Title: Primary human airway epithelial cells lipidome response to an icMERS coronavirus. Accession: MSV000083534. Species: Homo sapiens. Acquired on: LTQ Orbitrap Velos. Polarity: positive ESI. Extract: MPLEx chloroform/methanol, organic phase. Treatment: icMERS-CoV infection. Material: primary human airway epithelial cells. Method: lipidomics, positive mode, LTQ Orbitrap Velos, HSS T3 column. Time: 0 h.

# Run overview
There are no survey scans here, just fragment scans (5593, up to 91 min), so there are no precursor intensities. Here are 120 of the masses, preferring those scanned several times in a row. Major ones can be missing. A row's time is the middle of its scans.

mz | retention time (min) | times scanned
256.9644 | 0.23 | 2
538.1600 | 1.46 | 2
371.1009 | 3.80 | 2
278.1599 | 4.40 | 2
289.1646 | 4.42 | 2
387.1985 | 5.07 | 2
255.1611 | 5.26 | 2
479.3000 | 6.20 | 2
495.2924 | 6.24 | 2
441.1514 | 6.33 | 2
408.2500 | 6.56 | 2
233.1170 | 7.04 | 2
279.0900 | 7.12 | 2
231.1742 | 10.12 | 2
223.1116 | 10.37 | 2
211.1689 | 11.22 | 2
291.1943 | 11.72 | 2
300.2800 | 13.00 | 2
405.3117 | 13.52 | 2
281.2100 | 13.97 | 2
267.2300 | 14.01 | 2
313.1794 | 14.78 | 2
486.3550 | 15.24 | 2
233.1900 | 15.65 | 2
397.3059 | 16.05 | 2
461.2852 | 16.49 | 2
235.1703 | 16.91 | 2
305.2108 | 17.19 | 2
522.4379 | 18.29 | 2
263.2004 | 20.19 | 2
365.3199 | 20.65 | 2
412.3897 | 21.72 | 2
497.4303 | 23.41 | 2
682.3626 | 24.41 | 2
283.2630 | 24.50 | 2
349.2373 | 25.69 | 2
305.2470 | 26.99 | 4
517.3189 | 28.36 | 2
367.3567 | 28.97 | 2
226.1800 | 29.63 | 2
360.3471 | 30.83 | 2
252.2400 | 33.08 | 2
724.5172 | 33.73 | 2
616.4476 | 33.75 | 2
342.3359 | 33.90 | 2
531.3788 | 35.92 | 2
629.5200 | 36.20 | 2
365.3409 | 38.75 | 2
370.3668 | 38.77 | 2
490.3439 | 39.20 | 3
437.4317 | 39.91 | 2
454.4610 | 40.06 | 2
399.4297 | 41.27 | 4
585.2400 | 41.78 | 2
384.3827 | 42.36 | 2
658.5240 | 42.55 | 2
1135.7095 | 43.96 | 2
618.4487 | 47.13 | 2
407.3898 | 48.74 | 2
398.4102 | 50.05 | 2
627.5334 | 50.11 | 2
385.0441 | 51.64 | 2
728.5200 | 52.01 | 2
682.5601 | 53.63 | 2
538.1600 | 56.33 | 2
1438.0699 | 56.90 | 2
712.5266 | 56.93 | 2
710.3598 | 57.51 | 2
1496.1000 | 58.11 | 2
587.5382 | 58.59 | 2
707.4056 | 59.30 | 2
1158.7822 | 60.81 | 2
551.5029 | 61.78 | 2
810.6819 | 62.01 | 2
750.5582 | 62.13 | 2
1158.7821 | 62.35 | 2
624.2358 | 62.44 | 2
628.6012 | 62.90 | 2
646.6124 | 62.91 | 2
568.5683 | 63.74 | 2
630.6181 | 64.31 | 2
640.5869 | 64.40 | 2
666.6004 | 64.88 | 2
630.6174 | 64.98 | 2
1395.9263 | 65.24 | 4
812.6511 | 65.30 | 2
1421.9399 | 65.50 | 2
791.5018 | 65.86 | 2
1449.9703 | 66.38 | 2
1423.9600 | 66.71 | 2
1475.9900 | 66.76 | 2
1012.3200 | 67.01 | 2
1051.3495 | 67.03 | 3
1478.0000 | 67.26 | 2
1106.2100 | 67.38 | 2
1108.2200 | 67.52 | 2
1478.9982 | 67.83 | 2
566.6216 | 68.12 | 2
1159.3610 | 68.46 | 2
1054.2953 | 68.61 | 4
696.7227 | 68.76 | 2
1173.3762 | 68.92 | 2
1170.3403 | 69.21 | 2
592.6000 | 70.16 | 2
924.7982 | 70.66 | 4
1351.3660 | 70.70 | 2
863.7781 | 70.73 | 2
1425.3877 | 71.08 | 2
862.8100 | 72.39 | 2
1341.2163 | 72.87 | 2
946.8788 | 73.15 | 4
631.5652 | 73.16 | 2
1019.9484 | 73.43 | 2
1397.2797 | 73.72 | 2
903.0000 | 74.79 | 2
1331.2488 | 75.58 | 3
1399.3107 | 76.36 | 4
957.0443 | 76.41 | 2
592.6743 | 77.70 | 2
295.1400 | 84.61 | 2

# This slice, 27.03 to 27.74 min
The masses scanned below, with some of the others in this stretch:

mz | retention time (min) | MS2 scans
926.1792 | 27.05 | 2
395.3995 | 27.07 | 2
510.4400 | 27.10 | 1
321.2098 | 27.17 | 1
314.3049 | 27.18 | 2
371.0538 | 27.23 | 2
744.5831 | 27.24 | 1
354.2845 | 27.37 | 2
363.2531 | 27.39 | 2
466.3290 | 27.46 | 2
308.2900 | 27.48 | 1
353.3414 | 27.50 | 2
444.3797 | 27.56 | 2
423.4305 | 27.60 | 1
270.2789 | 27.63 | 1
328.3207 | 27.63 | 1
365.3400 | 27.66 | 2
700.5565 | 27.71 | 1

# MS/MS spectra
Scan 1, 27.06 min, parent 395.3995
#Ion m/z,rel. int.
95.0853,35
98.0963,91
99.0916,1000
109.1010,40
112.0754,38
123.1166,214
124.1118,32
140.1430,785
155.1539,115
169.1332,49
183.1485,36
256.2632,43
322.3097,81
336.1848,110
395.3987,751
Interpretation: Tentative composition C25H51N2O+. Confidence 0.78.
Peak assignments:
98.0963: C6H12N+
99.0916: C5H11N2+
109.1010: C8H13+
123.1166: C9H15+
140.1430: C9H18N+
155.1539: C9H19N2+
169.1332: C9H17N2O+
256.2632: C16H34NO+
322.3097: C21H40NO+ (C4H11N lost)
395.3987: precursor

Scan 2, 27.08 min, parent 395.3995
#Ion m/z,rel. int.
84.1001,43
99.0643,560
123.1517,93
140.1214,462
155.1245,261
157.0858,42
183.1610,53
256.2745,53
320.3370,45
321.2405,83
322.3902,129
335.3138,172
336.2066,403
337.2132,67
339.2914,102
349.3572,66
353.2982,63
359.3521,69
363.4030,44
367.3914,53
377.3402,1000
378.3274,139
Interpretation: Tentative composition C25H51N2O+. A better scan would help confirm this. Some main peaks are unassigned, so the spectrum may be mixed.

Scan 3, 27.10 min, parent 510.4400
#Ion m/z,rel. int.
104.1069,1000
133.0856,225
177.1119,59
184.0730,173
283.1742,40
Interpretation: Low-mass fragments fit 133.0856 C6H13O3+, 104.1069 C5H14NO+. No formula scored well. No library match.

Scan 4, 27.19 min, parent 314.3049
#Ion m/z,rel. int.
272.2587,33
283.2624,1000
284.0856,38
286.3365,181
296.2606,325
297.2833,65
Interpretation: Composition C19H40NO2+; not identified further. Confidence 0.98.
Peak assignments:
283.2624: C18H35O2+ (CH5N lost)

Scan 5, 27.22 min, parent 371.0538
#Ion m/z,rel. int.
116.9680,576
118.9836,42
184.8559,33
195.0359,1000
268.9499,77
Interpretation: Likely metal adduct ion. Confidence 0.78.

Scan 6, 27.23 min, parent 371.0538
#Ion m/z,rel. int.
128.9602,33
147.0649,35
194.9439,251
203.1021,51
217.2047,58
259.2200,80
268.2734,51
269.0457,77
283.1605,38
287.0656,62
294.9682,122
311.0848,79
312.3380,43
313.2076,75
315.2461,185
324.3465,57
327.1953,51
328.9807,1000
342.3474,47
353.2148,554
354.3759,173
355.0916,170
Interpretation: Likely metal adduct ion. A better scan would help confirm this. Confidence 0.76.

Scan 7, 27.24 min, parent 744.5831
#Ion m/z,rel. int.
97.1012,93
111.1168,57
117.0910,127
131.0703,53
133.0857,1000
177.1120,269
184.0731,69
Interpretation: Tentatively CCCCCCCCCCCCCCCCOCCOCCOCCOCCOCCOCCOCCOCCOCCOCCOCCO or a related isomer (C38H78O12, [M+NH4]+). Confidence 0.62. Likely class: Organooxygen compounds.
Peak assignments:
97.1012: C7H13+
111.1168: C8H15+
117.0910: C6H13O2+
131.0703: C6H11O3+
133.0857: C6H13O3+
177.1120: C8H17O4+

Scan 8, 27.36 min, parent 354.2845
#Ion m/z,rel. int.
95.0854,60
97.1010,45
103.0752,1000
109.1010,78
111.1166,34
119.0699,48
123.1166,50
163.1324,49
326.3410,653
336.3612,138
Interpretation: Tentative composition C17H40NO6+. The call may need more than this one scan. Confidence 0.56.
Peak assignments:
95.0854: C7H11+
97.1010: C7H13+
103.0752: C5H11O2+
109.1010: C8H13+
119.0699: C5H11O3+
123.1166: C9H15+
163.1324: C8H19O3+

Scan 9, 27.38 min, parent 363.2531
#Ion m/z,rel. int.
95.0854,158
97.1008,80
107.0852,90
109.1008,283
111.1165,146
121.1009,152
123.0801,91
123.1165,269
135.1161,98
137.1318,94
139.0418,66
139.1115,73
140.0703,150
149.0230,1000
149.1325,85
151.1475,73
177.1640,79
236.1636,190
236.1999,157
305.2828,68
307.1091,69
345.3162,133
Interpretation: Likely formula C22H34O4 ([M+H]+, ion C22H35O4+). Confidence 0.92. Likely class: Benzene and substituted derivatives.
Peak assignments:
95.0854: C7H11+
97.1008: C7H13+
107.0852: C8H11+
109.1008: C8H13+
111.1165: C8H15+
121.1009: C9H13+
123.0801: C8H11O+
123.1165: C9H15+
135.1161: C10H15+
137.1318: C10H17+
139.1115: C9H15O+
149.0230: C8H5O3+
149.1325: C11H17+
151.1475: C11H19+
177.1640: C13H21+

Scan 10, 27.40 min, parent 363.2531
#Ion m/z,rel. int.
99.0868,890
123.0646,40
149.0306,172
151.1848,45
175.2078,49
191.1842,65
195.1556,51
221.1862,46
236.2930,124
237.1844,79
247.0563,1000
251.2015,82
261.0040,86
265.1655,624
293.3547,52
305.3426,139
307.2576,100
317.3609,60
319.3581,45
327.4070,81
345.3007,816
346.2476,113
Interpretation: Composition C22H35O4+; not identified further. A better scan would help confirm this. Some main peaks are unassigned, so the spectrum may be mixed.

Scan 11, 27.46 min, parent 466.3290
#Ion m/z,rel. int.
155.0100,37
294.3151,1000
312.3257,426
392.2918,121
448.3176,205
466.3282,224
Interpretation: Likely formula C23H48NO6P ([M+H]+, ion C23H49NO6P+). Confidence 0.98. Likely class: Glycerophospholipids.
Peak assignments:
294.3151: C20H40N+
312.3257: C20H42NO+
392.2918: C20H43NO4P+ (C3H6O2 lost)
448.3176: C23H47NO5P+ (H2O lost)
466.3282: precursor

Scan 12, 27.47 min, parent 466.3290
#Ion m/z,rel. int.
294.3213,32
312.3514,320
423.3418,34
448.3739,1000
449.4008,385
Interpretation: Composition C23H49NO6P+; not identified further. A better scan would help confirm this. Some main peaks are unassigned, so the spectrum may be mixed.

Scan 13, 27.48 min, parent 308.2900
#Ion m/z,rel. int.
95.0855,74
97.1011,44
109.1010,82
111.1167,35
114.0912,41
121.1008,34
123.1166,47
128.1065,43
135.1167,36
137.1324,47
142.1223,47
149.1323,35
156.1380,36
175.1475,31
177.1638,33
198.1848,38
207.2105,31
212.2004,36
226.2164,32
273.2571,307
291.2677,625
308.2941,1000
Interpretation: Low-mass fragments fit 97.1011 C7H13+, 95.0855 C7H11+. No formula scored well. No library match.

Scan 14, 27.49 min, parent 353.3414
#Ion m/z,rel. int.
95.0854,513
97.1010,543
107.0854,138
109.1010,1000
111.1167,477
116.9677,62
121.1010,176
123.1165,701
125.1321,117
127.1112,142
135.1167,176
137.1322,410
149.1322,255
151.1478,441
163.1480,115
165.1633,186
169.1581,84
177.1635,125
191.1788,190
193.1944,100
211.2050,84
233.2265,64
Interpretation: Likely formula C23H44O2 ([M+H]+, ion C23H45O2+). Confidence 0.92.
Peak assignments:
95.0854: C7H11+
97.1010: C7H13+
107.0854: C8H11+
109.1010: C8H13+
111.1167: C8H15+
121.1010: C9H13+
123.1165: C9H15+
125.1321: C9H17+
127.1112: C8H15O+
135.1167: C10H15+
137.1322: C10H17+
149.1322: C11H17+
151.1478: C11H19+
163.1480: C12H19+
165.1633: C12H21+
169.1581: C11H21O+
177.1635: C13H21+
191.1788: C14H23+
193.1944: C14H25+
211.2050: C14H27O+

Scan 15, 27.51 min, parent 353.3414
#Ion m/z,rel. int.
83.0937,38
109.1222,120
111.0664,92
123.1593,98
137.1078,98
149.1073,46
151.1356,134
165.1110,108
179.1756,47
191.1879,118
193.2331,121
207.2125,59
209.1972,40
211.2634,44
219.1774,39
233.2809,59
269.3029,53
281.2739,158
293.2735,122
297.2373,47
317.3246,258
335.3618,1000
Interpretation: Composition C23H45O2+; not identified further. A better scan would help confirm this. Some main peaks are unassigned, so the spectrum may be mixed.

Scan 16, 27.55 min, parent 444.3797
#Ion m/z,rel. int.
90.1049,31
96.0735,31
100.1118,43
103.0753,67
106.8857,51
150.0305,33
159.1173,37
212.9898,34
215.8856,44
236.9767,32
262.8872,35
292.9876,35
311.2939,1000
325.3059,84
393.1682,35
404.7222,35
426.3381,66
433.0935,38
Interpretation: Low-mass fragments fit 103.0753 C5H11O2+. Candidate ion formulas, none certain: C24H50N3O4+, score 0.11. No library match.

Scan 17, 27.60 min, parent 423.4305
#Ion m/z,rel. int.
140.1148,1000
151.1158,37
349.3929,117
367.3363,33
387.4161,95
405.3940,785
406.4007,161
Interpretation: Tentative composition C27H55N2O+. A better scan would help confirm this.

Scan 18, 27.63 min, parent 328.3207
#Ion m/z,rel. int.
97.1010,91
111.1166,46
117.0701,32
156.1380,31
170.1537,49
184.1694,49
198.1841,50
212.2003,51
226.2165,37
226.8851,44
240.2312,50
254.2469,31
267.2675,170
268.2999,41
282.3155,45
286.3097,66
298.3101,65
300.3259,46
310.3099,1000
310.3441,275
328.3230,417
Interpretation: Tentatively NAE 18:0, CCCCCCCCCCCCCCCCCC(=O)NCCO or a related isomer (C20H41NO2, [M+H]+). Confidence 0.56.
Peak assignments:
97.1010: C7H13+
111.1166: C8H15+
170.1537: C10H20NO+
184.1694: C11H22NO+
198.1841: C12H24NO+
212.2003: C13H26NO+
240.2312: C15H30NO+ (C5H12O lost)
267.2675: C18H35O+ (C2H7NO lost)
268.2999: C18H38N+ (C2H4O2 lost)
282.3155: C19H40N+ (CH2O2 lost)
286.3097: C18H40NO+ (C2H2O lost)
298.3101: C19H40NO+ (CH2O lost)
300.3259: C19H42NO+ (CO lost)
310.3099: C20H40NO+ (H2O lost)
328.3230: precursor
Candidates for C20H41NO2 [M+H]+, with the chance of each:
0.34 NAE 18:0, CCCCCCCCCCCCCCCCCC(=O)NCCO
0.07 N-(hydroxymethyl)-N-methyloctadecanamide, CCCCCCCCCCCCCCCCCC(=O)N(C)CO
0.59 other

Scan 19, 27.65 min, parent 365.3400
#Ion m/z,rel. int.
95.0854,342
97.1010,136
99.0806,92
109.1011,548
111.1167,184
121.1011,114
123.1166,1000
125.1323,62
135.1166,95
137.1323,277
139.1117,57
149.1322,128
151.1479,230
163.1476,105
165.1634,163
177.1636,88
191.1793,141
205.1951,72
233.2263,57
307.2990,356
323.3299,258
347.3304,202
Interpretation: Likely formula C24H44O2 ([M+H]+, ion C24H45O2+). Confidence 0.81.
Peak assignments:
95.0854: C7H11+
97.1010: C7H13+
99.0806: C6H11O+
109.1011: C8H13+
111.1167: C8H15+
121.1011: C9H13+
123.1166: C9H15+
125.1323: C9H17+
135.1166: C10H15+
137.1323: C10H17+
139.1117: C9H15O+
149.1322: C11H17+
151.1479: C11H19+
163.1476: C12H19+
165.1634: C12H21+
177.1636: C13H21+
191.1793: C14H23+
205.1951: C15H25+
233.2263: C17H29+
307.2990: C21H39O+ (C3H6O lost)
323.3299: C22H43O+ (C2H2O lost)
347.3304: C24H43O+ (H2O lost)

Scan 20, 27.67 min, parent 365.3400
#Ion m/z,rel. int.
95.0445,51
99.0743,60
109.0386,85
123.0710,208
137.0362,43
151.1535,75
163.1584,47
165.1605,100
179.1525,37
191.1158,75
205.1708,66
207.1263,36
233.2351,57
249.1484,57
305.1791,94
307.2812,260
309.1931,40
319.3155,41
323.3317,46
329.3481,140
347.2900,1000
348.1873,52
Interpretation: Composition C24H45O2+; not identified further. A better scan would help confirm this. Some main peaks are unassigned, so the spectrum may be mixed.

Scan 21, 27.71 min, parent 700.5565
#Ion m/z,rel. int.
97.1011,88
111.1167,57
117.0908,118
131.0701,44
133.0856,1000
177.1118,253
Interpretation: Tentatively CCCCCCCCCCCCCCCCOCCOCCOCCOCCOCCOCCOCCOCCOCCOCCO or a related isomer (C36H74O11, [M+NH4]+). Confidence 0.52. Likely class: Organooxygen compounds.
Peak assignments:
97.1011: C7H13+
111.1167: C8H15+
117.0908: C6H13O2+
131.0701: C6H11O3+
133.0856: C6H13O3+
177.1118: C8H17O4+
Candidates for C36H74O11 [M+NH4]+, with the chance of each:
0.31 CCCCCCCCCCCCCCCCOCCOCCOCCOCCOCCOCCOCCOCCOCCOCCO
0.69 other

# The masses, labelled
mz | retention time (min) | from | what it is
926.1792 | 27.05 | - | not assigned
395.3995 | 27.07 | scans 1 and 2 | tentatively C25H51N2O+
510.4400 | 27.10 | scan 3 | not assigned
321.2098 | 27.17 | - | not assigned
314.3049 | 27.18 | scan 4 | C19H40NO2+
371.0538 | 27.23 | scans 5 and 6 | probably a metal adduct ion
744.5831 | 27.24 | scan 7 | tentatively CCCCCCCCCCCCCCCCOCCOCCOCCOCCOCCOCCOCCOCCOCCOCCOCCO or an isomer, C38H78O12 [M+NH4]+, usually a lab contaminant
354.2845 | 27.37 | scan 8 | tentatively C17H40NO6+
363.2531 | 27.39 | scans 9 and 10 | probably C22H34O4 [M+H]+
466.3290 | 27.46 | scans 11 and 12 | probably C23H48NO6P [M+H]+
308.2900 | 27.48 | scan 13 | not assigned
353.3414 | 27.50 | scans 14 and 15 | probably C23H44O2 [M+H]+
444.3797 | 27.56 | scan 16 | not assigned
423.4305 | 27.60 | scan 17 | tentatively C27H55N2O+
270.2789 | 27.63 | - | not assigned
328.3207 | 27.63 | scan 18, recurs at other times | tentatively NAE 18:0 or an isomer, C20H41NO2 [M+H]+ (perhaps background, or a peak's tail)
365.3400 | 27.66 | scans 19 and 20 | probably C24H44O2 [M+H]+
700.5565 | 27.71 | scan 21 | tentatively CCCCCCCCCCCCCCCCOCCOCCOCCOCCOCCOCCOCCOCCOCCOCCO or an isomer, C36H74O11 [M+NH4]+, usually a lab contaminant